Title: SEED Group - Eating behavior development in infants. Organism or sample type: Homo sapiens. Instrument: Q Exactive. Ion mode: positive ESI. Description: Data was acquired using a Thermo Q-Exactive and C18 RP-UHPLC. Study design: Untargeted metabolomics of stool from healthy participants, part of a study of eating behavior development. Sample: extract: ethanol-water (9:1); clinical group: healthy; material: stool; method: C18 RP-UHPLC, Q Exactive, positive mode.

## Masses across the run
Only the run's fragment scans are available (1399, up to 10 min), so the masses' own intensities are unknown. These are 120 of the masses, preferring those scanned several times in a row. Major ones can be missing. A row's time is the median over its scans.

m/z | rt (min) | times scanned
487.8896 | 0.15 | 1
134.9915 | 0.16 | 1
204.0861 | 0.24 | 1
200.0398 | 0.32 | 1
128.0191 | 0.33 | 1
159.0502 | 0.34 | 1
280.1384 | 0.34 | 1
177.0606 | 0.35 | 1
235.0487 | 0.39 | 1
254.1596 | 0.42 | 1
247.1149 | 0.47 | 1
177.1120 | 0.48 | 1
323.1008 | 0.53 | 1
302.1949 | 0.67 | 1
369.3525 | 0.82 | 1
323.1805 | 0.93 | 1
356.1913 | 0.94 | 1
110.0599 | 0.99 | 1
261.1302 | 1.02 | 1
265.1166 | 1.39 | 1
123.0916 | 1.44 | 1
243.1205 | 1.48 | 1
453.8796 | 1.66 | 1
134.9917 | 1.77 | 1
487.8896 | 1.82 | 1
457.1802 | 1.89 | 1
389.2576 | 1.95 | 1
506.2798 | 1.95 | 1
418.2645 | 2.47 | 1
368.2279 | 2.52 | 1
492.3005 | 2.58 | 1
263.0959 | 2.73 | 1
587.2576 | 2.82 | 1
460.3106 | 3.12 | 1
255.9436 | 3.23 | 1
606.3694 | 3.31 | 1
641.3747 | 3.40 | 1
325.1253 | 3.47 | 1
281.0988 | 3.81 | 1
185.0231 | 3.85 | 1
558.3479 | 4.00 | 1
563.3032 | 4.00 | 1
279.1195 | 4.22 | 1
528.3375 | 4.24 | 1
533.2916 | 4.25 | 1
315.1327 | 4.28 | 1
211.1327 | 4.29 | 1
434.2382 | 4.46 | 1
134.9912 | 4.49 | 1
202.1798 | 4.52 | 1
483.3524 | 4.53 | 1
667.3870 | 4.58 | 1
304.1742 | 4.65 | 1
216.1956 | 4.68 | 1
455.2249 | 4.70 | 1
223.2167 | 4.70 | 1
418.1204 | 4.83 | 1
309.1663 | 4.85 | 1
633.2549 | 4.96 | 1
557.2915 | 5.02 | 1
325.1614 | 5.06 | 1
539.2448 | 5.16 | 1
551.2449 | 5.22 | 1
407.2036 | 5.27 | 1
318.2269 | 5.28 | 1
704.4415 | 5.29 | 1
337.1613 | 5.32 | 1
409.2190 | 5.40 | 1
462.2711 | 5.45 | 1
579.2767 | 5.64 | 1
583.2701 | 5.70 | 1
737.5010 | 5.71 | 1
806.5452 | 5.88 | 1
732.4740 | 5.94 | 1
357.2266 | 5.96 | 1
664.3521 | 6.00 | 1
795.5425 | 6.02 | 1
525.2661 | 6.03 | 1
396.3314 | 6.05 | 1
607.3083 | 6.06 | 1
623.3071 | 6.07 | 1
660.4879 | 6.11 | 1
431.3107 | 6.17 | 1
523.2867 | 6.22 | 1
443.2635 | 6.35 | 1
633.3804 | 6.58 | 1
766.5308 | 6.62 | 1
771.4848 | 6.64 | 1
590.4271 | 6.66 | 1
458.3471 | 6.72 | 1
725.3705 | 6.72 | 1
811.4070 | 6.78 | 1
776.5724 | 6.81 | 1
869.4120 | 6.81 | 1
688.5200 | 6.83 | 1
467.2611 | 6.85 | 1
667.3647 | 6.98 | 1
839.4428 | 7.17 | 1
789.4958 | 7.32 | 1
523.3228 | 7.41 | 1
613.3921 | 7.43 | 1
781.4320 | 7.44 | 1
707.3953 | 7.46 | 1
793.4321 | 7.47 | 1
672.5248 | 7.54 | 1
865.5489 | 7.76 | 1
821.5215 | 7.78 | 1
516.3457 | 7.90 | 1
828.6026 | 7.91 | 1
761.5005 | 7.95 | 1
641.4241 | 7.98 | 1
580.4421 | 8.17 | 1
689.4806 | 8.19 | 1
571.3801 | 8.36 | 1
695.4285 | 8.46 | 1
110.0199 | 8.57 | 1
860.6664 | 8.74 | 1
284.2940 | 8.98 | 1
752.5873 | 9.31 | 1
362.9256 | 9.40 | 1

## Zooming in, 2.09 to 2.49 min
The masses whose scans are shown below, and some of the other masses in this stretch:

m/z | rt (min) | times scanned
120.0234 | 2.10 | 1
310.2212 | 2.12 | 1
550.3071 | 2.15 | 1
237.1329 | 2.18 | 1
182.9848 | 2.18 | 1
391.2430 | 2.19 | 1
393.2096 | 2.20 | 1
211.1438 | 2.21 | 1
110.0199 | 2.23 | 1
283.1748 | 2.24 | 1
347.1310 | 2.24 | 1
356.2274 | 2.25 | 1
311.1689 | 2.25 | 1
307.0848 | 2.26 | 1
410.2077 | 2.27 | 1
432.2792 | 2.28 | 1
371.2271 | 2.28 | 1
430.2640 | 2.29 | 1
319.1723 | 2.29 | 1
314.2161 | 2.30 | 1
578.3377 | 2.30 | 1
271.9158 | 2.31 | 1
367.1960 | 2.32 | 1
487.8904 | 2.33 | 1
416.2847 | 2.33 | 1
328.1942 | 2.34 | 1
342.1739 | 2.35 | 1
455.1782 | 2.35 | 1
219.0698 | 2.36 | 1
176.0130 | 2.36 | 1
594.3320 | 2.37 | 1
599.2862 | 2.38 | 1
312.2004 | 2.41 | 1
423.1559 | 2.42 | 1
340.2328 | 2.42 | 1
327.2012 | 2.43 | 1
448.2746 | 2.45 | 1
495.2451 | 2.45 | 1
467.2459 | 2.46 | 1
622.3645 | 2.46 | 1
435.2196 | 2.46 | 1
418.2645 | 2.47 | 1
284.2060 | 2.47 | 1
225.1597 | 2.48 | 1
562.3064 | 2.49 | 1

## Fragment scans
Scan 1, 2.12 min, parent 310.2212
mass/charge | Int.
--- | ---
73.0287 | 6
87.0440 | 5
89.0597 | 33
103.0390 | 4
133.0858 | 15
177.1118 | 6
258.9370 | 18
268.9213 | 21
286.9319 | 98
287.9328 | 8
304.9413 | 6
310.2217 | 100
Best ion formula, uncertain: C14H32NO6+. A better scan would help confirm this.

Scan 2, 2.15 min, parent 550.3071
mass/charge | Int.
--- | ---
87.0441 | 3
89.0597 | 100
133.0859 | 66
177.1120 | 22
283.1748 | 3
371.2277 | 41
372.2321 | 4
C22H48NO14+; most likely C22H44O14 as [M+NH4]+. No structure assigned. Estimated probability 0.99.
Ranked candidates for C22H44O14 [M+NH4]+: OCCOCCOCCOCCOCCOCCOCCOCCOC1OC(CO)C(O)C(O)C1O (in silico) (20%); none of these (80%)
Fragment ions: 89.0597: C4H9O2+; 177.1120: C8H17O4+; 371.2277: C16H35O9+ loss of C6H13NO5

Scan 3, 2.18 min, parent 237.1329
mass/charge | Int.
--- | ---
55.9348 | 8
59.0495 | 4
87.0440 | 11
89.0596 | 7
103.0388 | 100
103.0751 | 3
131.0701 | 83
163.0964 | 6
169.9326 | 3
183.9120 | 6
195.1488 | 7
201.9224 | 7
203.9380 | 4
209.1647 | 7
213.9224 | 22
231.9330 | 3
[M+H]+ of C10H20O6, probably ethyl 2-[2-[2-(2-hydroxyethoxy)ethoxy]ethoxy]acetate, CCOC(=O)COCCOCCOCCO. Estimated probability 0.74. Class: Carboxylic acids and derivatives.
Ranked candidates for C10H20O6 [M+H]+: ethyl 2-[2-[2-(2-hydroxyethoxy)ethoxy]ethoxy]acetate, CCOC(=O)COCCOCCOCCO (74%); none of these (26%)
Fragment ions: 59.0495: C3H7O+ loss of C7H14O5; 87.0440: C4H7O2+ loss of C6H14O4; 89.0596: C4H9O2+ loss of C6H12O4; 103.0388: C4H7O3+ loss of C6H14O3; 131.0701: C6H11O3+ loss of C4H10O3; 163.0964: C7H15O4+ loss of C3H6O2

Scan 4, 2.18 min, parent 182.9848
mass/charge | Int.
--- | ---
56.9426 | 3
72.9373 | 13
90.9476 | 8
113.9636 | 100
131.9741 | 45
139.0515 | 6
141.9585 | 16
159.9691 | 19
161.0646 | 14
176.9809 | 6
Likely inorganic or metal-containing ion. Estimated probability 0.80.

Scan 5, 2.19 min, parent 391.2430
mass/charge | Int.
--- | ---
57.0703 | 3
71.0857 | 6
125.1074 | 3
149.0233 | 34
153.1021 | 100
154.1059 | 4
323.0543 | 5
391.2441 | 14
Best ion formula, uncertain: C18H35N2O7+. A better scan would help confirm this. Estimated probability 0.67.
Fragment ions: 71.0857: C5H11+; 149.0233: C8H5O3+; 153.1021: C8H13N2O+; 391.2441: C18H35N2O7+ precursor

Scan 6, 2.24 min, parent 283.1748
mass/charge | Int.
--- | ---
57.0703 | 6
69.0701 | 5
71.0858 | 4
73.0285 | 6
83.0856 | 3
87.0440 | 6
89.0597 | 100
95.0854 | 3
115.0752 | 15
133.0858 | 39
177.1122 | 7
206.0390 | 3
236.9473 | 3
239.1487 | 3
[M+H]+ of C12H26O7. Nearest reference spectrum Hexaethylene glycol, OCCOCCOCCOCCOCCOCCO; the fit is partial, so an isomer is as likely. Compound class: Organic oxygen compounds / Organooxygen compounds.
Fragment ions: 87.0440: C4H7O2+; 89.0597: C4H9O2+ loss of C8H18O5; 177.1122: C8H17O4+ loss of C4H10O3; 239.1487: C10H23O6+ loss of C2H4O

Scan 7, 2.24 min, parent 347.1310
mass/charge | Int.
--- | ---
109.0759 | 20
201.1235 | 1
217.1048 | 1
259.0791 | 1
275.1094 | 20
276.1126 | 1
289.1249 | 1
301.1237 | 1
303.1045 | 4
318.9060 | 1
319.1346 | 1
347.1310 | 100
C13H24NaO9+; most likely C13H24O9 as [M+Na]+. No structure assigned. Estimated probability 0.88. Class: Carboxylic acids and derivatives. A better scan would help confirm this.
Fragment ions: 275.1094: C10H20NaO7+ loss of C3H4O2; 289.1249: C11H22NaO7+ loss of C2H2O2; 303.1045: C11H20NaO8+ loss of C2H4O; 347.1310: C13H24NaO9+ precursor

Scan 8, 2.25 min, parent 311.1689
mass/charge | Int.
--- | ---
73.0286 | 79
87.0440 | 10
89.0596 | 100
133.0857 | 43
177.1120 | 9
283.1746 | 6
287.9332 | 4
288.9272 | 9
[M+H]+ of C13H26O8, probably O=COCCOCCOCCOCCOCCOCCO. Estimated probability 0.71. Class: Carboxylic acids and derivatives.
Ranked candidates for C13H26O8 [M+H]+: O=COCCOCCOCCOCCOCCOCCO (71%); O=C(O)CCOCCOCCOCCOCCOCCO (3%); none of these (26%)
Fragment ions: 73.0286: C3H5O2+; 87.0440: C4H7O2+; 89.0596: C4H9O2+ (piece *CCOCCO); 177.1120: C8H17O4+ (piece *CCOCCOCCOCCO); 283.1746: C12H27O7+ loss of CO

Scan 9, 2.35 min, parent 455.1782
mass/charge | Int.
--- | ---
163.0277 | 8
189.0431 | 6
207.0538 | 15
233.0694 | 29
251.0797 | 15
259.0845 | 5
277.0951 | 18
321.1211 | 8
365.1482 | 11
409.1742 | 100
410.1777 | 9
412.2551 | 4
Likely metal adduct ion. Estimated probability 0.56.

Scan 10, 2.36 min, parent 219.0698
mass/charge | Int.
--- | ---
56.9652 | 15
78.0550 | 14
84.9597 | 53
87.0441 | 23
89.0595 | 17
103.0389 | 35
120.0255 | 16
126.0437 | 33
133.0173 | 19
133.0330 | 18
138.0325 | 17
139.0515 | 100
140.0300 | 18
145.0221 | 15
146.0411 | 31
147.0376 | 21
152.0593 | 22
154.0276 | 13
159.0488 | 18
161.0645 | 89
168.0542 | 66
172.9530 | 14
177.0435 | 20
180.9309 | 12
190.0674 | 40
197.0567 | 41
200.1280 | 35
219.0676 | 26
Mass differences fit C2H4O2 to 159.0488. Small ions: 103.0389 C4H7O3+, 89.0595 C4H9O2+, 87.0441 C4H7O2+. Commonly read as 89.0595 (polyethylene glycol unit), though other structures fit.

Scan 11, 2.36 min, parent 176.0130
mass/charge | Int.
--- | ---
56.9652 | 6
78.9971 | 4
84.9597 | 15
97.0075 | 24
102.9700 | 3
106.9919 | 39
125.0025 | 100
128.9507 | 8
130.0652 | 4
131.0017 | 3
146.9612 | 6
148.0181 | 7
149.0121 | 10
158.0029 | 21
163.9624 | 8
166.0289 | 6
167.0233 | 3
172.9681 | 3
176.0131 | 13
Reads as calcium adduct ion (CaC6H6N3O+). Estimated probability 0.83.

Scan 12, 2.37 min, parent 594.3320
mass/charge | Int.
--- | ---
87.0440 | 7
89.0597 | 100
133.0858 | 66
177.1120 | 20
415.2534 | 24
C24H52NO15+; most likely C24H48O15 as [M+NH4]+. No structure assigned. Estimated probability 0.99. Class: Organooxygen compounds.
Ranked candidates for C24H48O15 [M+NH4]+: OCCOCCOCCOCCOCCOCCOCCOCCOCCOC1OC(CO)C(O)C(O)C1O (in silico) (21%); none of these (79%)
Fragment ions: 87.0440: C4H7O2+; 89.0597: C4H9O2+; 177.1120: C8H17O4+; 415.2534: C18H39O10+ loss of C6H13NO5

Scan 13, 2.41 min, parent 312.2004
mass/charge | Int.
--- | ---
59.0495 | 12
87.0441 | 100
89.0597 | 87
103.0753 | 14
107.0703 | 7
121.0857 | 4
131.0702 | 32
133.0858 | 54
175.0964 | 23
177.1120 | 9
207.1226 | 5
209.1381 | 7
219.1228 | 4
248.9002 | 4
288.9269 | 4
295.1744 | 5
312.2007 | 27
C13H30NO7+; most likely C13H26O7 as [M+NH4]+. No structure assigned. Estimated probability 0.80.
Ranked candidates for C13H26O7 [M+NH4]+: COCCOCCOCCOCCOCCC(=O)OC (29%); OCCOCCOCCOCCOCCOCC1CO1 (4%); COCCOCCOCCOCCOCCOCC=O (4%); none of these (63%)
Fragment ions: 59.0495: C3H7O+; 87.0441: C4H7O2+; 89.0597: C4H9O2+; 103.0753: C5H11O2+; 107.0703: C4H11O3+; 131.0702: C6H11O3+; 177.1120: C8H17O4+ loss of C5H13NO3; 207.1226: C9H19O5+ loss of C4H11NO2; 209.1381: C9H21O5+ loss of C4H9NO2; 219.1228: C10H19O5+; 295.1744: C13H27O7+ loss of NH3; 312.2007: C13H30NO7+ precursor

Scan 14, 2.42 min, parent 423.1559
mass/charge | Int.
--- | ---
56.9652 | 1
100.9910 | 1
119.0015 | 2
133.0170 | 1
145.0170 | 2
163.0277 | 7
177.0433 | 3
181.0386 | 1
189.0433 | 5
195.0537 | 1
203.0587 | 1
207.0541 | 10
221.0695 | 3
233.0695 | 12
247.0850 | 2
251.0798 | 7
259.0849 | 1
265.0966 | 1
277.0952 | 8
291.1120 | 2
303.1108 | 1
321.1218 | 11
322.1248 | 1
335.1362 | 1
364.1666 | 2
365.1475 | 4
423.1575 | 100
Likely metal adduct ion. Estimated probability 0.51.

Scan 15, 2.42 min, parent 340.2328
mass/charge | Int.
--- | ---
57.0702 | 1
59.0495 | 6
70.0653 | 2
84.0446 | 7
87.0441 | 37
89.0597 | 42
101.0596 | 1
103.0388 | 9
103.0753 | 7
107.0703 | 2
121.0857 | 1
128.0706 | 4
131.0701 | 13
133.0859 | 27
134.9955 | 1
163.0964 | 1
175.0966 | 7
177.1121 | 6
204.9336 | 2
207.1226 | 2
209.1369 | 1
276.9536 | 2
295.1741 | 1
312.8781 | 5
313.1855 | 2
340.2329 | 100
Best ion formula, uncertain: C15H34NO7+. This ion alone may not settle the call. Estimated probability 0.74.
Fragment ions: 59.0495: C3H7O+; 70.0653: C4H8N+; 84.0446: C4H6NO+; 87.0441: C4H7O2+; 89.0597: C4H9O2+; 103.0388: C4H7O3+; 103.0753: C5H11O2+; 107.0703: C4H11O3+; 128.0706: C6H10NO2+; 131.0701: C6H11O3+; 175.0966: C8H15O4+; 177.1121: C8H17O4+ loss of C7H17NO3; 207.1226: C9H19O5+ loss of C6H15NO2; 340.2329: C15H34NO7+ precursor

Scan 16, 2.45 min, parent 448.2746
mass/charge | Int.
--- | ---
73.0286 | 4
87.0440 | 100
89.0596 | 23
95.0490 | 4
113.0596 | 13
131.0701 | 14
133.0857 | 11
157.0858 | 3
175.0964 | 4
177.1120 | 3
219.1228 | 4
Best ion formula, uncertain: C18H42NO11+. Estimated probability 0.66.
Fragment ions: 73.0286: C3H5O2+; 87.0440: C4H7O2+; 89.0596: C4H9O2+; 95.0490: C6H7O+; 113.0596: C6H9O2+; 131.0701: C6H11O3+; 175.0964: C8H15O4+; 219.1228: C10H19O5+

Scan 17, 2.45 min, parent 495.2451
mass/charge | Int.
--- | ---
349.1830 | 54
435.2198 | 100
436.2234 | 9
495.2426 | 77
Best ion formula, uncertain: C23H35N4O8+. A better scan would help confirm this.

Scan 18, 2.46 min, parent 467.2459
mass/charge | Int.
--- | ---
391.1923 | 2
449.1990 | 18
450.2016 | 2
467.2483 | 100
The ion is C19H40NaO11+. This ion alone may not settle the call.

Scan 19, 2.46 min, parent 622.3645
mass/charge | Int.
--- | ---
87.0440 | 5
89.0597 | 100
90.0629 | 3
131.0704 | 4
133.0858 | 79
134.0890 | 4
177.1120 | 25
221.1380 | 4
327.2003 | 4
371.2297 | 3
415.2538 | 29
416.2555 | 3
C26H56NO15+; most likely C26H52O15 as [M+NH4]+. No structure assigned. Estimated probability 0.72.
Ranked candidates for C26H52O15 [M+NH4]+: CC1OC(OCCOCCOCCOCCOCCOCCOCCOCCOCCOCCO)C(O)C(O)C1O (in silico) (10%); OCCOCCOCCOCCOCCOCCOCCOCCOCCOCCOC1CC(O)C(O)C(CO)O1 (in silico) (3%); none of these (87%)
Fragment ions: 87.0440: C4H7O2+; 89.0597: C4H9O2+; 177.1120: C8H17O4+; 221.1380: C10H21O5+; 415.2538: C18H39O10+

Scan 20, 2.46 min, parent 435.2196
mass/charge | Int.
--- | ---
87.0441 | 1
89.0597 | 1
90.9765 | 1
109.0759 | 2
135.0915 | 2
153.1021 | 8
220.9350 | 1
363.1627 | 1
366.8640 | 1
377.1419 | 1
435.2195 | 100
The ion is C18H36NaO10+. This ion alone may not settle the call.

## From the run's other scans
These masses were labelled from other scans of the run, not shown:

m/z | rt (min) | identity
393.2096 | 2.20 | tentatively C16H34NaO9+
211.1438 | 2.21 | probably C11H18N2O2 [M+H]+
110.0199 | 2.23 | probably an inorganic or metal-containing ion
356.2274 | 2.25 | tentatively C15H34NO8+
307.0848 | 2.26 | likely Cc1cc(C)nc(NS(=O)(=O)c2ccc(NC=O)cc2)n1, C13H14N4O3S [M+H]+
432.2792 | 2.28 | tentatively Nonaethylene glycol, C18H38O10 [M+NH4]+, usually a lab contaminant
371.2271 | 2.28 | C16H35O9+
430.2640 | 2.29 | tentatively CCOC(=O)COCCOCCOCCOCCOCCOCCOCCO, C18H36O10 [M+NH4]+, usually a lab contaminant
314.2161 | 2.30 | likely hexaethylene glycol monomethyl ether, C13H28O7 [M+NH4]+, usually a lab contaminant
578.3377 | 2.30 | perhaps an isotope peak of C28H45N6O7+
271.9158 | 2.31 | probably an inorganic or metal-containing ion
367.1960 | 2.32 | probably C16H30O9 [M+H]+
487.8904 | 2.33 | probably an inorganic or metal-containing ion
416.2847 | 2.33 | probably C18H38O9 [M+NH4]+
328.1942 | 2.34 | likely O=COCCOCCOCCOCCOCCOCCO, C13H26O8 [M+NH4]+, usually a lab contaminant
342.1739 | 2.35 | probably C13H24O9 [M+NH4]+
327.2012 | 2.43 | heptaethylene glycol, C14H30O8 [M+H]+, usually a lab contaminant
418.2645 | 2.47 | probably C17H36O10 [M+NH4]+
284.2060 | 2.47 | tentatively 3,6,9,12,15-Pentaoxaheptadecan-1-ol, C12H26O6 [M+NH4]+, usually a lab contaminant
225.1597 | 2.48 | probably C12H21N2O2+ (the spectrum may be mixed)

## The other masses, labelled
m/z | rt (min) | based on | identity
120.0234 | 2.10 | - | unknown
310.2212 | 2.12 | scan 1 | tentatively C14H32NO6+
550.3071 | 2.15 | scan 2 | probably C22H44O14 [M+NH4]+, in a PEG-type series, so probably a contaminant
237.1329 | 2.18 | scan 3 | likely ethyl 2-[2-[2-(2-hydroxyethoxy)ethoxy]ethoxy]acetate, C10H20O6 [M+H]+, usually a lab contaminant
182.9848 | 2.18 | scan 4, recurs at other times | probably an inorganic or metal-containing ion (perhaps background, or a peak's tail)
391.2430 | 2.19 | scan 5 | tentatively C18H35N2O7+
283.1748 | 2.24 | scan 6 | tentatively Hexaethylene glycol or an isomer, C12H26O7 [M+H]+, usually a lab contaminant
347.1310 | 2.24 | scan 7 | probably C13H24O9 [M+Na]+
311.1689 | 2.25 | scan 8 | likely O=COCCOCCOCCOCCOCCOCCO, C13H26O8 [M+H]+, usually a lab contaminant
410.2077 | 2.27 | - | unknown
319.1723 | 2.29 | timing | probably [M+Na]+ of the molecule that gives 314.2161 (likely hexaethylene glycol monomethyl ether), usually a lab contaminant
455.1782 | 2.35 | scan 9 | probably a metal adduct ion
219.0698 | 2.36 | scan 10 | unknown
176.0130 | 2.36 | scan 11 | probably a calcium adduct ion
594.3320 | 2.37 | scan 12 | probably C24H48O15 [M+NH4]+, in a PEG-type series, so probably a contaminant
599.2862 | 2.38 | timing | probably [M+Na]+ of the molecule that gives 594.3320 (C24H48O15), in a PEG-type series, so probably a contaminant
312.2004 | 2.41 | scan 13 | probably C13H26O7 [M+NH4]+
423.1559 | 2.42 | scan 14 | probably a metal adduct ion
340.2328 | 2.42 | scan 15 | tentatively C15H34NO7+
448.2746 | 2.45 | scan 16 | tentatively C18H42NO11+
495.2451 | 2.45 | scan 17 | tentatively C23H35N4O8+
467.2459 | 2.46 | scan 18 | probably C19H40NaO11+
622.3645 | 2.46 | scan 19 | probably C26H52O15 [M+NH4]+
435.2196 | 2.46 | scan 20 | probably C18H36NaO10+
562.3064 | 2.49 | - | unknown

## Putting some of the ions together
- At 2.30 min, 2 masses probably come from one molecule, likely hexaethylene glycol monomethyl ether (C13H28O7), usually a lab contaminant: 314.2161 [M+NH4]+ and 319.1723 [M+Na]+.
- At 2.37 min, 2 masses probably come from one molecule, C24H48O15, in a PEG-type series, so probably a contaminant: 594.3320 [M+NH4]+ and 599.2862 [M+Na]+.